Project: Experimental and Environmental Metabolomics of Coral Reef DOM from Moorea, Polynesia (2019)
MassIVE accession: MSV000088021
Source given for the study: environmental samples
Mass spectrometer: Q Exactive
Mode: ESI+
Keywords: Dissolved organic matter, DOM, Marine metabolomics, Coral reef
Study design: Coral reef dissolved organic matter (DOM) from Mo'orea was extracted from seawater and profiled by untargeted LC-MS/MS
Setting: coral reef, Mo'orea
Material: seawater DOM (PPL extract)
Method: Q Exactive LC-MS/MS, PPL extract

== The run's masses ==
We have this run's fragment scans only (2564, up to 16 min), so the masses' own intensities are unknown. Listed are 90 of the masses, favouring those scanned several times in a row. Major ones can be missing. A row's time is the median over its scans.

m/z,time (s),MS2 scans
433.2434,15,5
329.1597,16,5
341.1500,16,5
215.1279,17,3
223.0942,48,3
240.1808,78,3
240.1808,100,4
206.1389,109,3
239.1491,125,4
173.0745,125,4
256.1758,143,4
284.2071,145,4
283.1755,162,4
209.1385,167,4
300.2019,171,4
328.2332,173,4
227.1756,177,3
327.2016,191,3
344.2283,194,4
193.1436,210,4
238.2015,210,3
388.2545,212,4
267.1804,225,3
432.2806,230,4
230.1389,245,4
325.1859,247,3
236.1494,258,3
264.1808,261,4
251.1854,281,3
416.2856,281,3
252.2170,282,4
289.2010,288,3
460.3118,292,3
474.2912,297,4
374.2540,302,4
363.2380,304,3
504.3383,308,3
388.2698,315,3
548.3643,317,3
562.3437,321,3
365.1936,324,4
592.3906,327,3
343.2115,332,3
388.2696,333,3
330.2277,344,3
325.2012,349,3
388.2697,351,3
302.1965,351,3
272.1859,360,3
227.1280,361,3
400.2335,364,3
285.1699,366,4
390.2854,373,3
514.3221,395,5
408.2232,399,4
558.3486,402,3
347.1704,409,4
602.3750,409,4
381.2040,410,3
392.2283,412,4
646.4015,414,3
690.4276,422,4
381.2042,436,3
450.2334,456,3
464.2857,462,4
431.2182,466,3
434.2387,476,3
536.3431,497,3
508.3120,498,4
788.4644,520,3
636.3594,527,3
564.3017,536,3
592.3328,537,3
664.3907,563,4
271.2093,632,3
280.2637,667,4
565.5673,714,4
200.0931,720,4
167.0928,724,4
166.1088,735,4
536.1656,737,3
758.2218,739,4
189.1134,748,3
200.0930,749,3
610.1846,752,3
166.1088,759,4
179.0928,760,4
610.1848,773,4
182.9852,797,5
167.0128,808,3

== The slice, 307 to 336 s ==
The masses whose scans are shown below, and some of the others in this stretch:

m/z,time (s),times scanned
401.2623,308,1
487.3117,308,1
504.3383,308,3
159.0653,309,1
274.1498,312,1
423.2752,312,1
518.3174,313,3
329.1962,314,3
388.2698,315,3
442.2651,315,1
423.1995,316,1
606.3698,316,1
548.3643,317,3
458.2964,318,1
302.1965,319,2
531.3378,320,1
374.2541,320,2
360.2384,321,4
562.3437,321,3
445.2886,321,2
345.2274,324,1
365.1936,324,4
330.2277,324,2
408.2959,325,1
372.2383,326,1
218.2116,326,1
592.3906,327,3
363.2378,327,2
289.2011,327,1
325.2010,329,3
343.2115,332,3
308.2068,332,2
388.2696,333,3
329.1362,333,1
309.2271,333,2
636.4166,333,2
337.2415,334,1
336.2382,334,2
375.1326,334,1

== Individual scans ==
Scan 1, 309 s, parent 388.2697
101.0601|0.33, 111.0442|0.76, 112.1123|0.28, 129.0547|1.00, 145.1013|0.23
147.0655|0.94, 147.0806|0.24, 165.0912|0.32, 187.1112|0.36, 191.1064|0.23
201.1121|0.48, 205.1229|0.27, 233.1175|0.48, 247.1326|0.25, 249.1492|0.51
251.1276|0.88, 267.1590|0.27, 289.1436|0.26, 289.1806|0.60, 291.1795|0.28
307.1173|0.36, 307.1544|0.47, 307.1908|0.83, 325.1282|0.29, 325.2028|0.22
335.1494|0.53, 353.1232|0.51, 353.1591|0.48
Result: Ion formula probably C20H38NO6+. Estimated probability 0.69.
Structure candidates for C20H34O6 [M+NH4]+, most likely first:
  TXB2, CCCCCC(O)C=CC1OC(O)CC(O)C1CC=CCCCC(=O)O 0.21
  none of these 0.79

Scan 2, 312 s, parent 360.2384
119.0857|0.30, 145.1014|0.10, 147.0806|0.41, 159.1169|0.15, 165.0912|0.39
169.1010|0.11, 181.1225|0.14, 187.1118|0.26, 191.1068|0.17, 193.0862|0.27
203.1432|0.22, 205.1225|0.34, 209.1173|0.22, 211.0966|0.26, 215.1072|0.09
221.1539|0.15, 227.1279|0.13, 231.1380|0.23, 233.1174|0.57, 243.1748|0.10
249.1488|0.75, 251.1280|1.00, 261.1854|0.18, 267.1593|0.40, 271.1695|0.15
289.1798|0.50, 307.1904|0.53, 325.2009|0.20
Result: Precursor loses H2O + NH3 to 325.2009. Ion C18H34NO6+, likely [M+NH4]+ of C18H30O6; structure open. Estimated probability 0.90.

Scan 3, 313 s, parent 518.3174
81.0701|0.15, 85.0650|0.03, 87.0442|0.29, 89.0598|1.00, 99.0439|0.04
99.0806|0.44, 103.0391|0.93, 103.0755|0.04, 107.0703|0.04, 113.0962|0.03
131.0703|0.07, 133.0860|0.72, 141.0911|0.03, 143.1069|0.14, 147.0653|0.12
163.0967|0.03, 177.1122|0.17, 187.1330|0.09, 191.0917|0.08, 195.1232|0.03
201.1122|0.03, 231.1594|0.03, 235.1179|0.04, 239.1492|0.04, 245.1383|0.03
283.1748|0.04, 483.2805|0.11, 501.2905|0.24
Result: Ion C22H48NO12+, likely [M+NH4]+ of C22H44O12; structure open. Estimated probability 1.00.

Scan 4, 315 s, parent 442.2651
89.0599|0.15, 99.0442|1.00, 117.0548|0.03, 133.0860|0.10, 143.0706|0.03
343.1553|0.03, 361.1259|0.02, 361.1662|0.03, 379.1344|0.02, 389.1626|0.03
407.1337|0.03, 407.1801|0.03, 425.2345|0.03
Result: Ion C19H40NO10+, likely [M+NH4]+ of C19H36O10; structure open. Estimated probability 0.97.
Structure candidates for C19H36O10 [M+NH4]+, most likely first:
  C=CC(=O)OCCOCCOCCOCCOCCOCCOCCOCCO 0.22
  none of these 0.78

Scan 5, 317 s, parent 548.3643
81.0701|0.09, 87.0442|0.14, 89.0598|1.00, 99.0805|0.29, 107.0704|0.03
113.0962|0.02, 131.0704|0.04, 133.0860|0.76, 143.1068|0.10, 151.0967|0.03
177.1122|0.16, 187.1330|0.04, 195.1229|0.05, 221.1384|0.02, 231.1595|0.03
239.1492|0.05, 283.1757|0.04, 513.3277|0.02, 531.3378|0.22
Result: Ion C24H54NO12+, likely [M+NH4]+ of C24H50O12; structure open. Estimated probability 0.99.

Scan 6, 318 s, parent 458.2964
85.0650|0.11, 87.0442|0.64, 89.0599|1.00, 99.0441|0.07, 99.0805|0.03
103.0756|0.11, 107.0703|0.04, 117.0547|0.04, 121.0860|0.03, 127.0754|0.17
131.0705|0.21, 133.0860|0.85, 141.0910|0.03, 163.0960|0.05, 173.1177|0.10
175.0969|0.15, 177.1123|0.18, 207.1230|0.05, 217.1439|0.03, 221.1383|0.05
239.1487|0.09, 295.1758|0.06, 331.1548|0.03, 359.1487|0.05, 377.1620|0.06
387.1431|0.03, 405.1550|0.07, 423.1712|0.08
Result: Ion C20H44NO10+, likely [M+NH4]+ of C20H40O10; structure open. Estimated probability 0.97.

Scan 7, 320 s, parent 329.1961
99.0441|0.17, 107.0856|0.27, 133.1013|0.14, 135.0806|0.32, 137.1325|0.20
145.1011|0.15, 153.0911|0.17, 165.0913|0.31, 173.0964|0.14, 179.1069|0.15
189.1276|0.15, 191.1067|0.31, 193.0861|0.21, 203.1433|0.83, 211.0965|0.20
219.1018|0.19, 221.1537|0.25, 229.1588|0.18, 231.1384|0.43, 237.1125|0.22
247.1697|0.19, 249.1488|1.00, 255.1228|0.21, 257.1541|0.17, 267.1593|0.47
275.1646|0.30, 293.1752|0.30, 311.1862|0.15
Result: Ion formula C17H29O6+; adduct and structure open. Estimated probability 0.99.

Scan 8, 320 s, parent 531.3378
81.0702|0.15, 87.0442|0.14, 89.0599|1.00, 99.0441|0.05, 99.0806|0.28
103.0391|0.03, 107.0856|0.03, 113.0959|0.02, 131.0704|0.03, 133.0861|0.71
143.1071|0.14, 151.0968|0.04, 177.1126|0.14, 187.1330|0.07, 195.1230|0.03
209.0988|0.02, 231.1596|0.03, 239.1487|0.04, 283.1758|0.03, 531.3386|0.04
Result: Comes out with scan 5, and the two masses fit one molecule, C24H50O12, as [M+NH4]+ there and [M+H]+ here. So this ion is probably C24H51O12+.

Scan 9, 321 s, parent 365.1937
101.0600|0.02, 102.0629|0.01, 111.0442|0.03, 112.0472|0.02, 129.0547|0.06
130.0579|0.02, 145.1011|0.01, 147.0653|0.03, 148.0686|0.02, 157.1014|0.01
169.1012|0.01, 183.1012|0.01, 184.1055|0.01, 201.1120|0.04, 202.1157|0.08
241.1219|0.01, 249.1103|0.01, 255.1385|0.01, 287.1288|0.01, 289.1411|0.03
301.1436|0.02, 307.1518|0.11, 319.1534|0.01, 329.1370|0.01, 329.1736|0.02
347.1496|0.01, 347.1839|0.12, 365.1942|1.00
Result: Elutes with scan 2, and the two masses fit one molecule, C18H30O6, as [M+NH4]+ there and [M+Na]+ here. So this ion is probably C18H30NaO6+.

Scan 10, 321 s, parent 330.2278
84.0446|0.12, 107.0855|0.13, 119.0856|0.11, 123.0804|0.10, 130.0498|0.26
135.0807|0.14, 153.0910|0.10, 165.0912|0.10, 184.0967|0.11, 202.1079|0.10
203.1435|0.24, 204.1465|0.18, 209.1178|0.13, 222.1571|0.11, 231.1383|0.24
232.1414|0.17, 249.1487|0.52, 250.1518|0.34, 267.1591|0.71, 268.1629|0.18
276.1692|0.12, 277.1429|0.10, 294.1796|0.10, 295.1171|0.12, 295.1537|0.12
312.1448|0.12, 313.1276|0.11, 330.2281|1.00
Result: Ion formula C17H32NO5+; adduct and structure open. Estimated probability 0.96.

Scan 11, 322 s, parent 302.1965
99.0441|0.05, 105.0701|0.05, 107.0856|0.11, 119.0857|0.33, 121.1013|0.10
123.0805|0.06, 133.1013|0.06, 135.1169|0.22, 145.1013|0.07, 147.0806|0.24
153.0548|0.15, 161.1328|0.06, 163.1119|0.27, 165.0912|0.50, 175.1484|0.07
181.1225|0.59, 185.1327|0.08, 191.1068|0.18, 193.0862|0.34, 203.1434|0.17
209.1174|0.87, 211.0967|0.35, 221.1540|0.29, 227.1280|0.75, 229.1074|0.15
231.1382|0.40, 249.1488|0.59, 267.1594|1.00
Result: Ion C15H28NO5+, likely [M+NH4]+ of C15H24O5; structure open. Estimated probability 0.96.

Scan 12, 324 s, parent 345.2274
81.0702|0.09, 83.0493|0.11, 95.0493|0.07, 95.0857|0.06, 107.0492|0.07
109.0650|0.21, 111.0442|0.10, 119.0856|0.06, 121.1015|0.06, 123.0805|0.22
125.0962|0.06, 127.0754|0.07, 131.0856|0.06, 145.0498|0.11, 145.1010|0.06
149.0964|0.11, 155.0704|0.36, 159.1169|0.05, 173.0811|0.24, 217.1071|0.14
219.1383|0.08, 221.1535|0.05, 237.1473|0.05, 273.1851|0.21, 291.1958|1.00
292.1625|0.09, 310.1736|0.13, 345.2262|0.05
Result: Ion C18H33O6+, likely [M+H]+ of C18H32O6; structure open. Estimated probability 0.95.
Structure candidates for C18H32O6 [M+H]+, most likely first:
  delta14-9-PhytoF, CCC(O)C=CC(O)C1CC(O)C(CCCCCCCC(=O)O)O1 0.08
  FA 18:2+4O, CCC(O)C1CC(O)C(C=CC(O)CCCCCCCC(=O)O)O1 0.05
  delta14-10-PhytoF, CCC(O)C=CC1OC(C(O)CCCCCCCC(=O)O)CC1O 0.04
  none of these 0.83

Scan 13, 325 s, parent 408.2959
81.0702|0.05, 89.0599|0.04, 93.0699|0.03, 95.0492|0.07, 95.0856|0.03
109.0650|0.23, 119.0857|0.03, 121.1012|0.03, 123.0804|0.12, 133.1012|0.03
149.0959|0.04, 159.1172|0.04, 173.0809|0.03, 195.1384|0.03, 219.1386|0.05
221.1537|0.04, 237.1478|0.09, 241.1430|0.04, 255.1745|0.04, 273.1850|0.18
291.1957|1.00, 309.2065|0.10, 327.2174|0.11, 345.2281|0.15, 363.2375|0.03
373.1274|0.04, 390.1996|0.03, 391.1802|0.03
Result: Ion C20H42NO7+, likely [M+NH4]+ of C20H38O7; structure open. Estimated probability 0.91.

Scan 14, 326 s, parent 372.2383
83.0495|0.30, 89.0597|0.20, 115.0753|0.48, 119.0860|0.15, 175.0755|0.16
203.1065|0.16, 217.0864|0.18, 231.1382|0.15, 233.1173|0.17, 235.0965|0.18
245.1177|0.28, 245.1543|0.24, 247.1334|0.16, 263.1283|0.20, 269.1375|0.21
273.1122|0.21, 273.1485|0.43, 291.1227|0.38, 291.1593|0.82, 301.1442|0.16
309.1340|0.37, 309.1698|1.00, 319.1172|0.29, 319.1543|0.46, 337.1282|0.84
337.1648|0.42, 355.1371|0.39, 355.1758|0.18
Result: Ion formula probably C19H34NO6+.

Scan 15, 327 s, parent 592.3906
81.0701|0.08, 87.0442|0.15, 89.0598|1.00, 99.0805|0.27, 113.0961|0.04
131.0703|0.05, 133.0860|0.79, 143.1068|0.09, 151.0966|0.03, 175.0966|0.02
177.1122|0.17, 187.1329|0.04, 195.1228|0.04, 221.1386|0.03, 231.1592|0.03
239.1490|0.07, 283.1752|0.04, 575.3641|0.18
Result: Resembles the [M+NH4]+ spectrum of dodecaethylene glycol (OCCOCCOCCOCCOCCOCCOCCOCCOCCOCCOCCOCCO, m/z 564.3590); the precursor differs by +C2H4. So [M+NH4]+ of C26H54O13. Treat the relationship as a lead only.

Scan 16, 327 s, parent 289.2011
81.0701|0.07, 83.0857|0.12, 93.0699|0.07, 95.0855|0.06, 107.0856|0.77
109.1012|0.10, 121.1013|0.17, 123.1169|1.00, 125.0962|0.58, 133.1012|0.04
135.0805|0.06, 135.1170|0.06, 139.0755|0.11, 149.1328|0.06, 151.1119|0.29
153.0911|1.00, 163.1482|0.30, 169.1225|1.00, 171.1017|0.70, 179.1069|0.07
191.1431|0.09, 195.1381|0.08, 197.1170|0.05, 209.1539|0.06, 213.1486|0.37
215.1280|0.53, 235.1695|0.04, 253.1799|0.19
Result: Ion C15H29O5+, likely [M+H]+ of C15H28O5; structure open. Estimated probability 0.91.

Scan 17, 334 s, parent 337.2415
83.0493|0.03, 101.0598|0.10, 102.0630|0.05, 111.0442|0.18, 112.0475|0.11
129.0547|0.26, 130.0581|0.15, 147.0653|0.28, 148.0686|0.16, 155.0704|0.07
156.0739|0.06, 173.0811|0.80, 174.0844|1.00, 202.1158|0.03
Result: Ion C16H34NO6+, likely [M+NH4]+ of C16H30O6; structure open. The selected precursor is its M+1 isotope peak. Estimated probability 0.73.

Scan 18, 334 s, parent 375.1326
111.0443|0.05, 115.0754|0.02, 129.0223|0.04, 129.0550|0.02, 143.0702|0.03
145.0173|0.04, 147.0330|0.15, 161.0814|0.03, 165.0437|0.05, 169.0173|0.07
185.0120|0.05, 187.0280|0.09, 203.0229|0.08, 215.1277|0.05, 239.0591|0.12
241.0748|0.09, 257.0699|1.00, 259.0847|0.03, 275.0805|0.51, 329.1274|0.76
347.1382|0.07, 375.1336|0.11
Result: Precursor loses CH2O2 to 329.1274. Ion formula probably C17H21FN2NaO5+. Estimated probability 0.58.

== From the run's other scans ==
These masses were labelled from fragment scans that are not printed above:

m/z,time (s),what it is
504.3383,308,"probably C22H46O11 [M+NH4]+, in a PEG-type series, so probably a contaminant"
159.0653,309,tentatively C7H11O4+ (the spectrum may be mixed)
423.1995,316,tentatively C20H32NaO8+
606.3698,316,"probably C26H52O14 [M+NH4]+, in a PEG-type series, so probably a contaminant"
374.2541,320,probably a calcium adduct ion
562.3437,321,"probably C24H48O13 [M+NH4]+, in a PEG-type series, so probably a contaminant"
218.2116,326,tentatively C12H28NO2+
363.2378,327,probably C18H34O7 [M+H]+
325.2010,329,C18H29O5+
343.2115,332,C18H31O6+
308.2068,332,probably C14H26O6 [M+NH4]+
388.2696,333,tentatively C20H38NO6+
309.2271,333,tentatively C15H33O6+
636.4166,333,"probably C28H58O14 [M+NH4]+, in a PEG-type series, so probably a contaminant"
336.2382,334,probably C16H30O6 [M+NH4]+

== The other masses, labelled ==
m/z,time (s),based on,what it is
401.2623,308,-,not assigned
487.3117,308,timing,"probably [M+H]+ of the molecule that gives 504.3383 (C22H46O11), in a PEG-type series, so probably a contaminant"
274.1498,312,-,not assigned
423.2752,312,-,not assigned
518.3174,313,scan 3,"probably C22H44O12 [M+NH4]+, in a PEG-type series, so probably a contaminant"
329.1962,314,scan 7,C17H29O6+
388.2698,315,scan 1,tentatively C20H38NO6+
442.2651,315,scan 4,probably C19H36O10 [M+NH4]+
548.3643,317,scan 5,"probably C24H50O12 [M+NH4]+, in a PEG-type series, so probably a contaminant"
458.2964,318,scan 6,probably C20H40O10 [M+NH4]+
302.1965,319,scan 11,probably C15H24O5 [M+NH4]+
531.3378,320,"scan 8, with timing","probably [M+H]+ of the molecule that gives 548.3643 (C24H50O12), in a PEG-type series, so probably a contaminant"
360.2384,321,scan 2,probably C18H30O6 [M+NH4]+
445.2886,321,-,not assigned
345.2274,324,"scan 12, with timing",probably [M+H-H2O]+ of the molecule that gives 363.2378 (C18H34O7)
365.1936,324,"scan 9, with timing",probably [M+Na]+ of the molecule that gives 360.2384 (C18H30O6)
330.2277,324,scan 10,C17H32NO5+
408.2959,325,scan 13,probably C20H38O7 [M+NH4]+
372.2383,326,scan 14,tentatively C19H34NO6+
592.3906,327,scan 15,"probably C26H54O13 [M+NH4]+, in a PEG-type series, so probably a contaminant"
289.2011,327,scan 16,probably C15H28O5 [M+H]+
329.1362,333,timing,probably [M+K]+ of the molecule that gives 308.2068 (C14H26O6)
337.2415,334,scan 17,perhaps an isotope peak of C16H34NO6+
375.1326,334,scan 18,tentatively C17H21FN2NaO5+

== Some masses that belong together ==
- At 308 s, 2 masses probably come from one molecule, C22H46O11, in a PEG-type series, so probably a contaminant: 504.3383 [M+NH4]+ and 487.3117 [M+H]+.
- At 317 s, 2 masses probably come from one molecule, C24H50O12, in a PEG-type series, so probably a contaminant: 548.3643 [M+NH4]+ and 531.3378 [M+H]+.
- At 321 s, 2 masses probably come from one molecule, C18H30O6: 360.2384 [M+NH4]+ and 365.1936 [M+Na]+.
- At 327 s, 2 masses probably come from one molecule, C18H34O7: 363.2378 [M+H]+ and 345.2274 [M+H-H2O]+.
- At 332 s, 2 masses probably come from one molecule, C14H26O6: 308.2068 [M+NH4]+ and 329.1362 [M+K]+.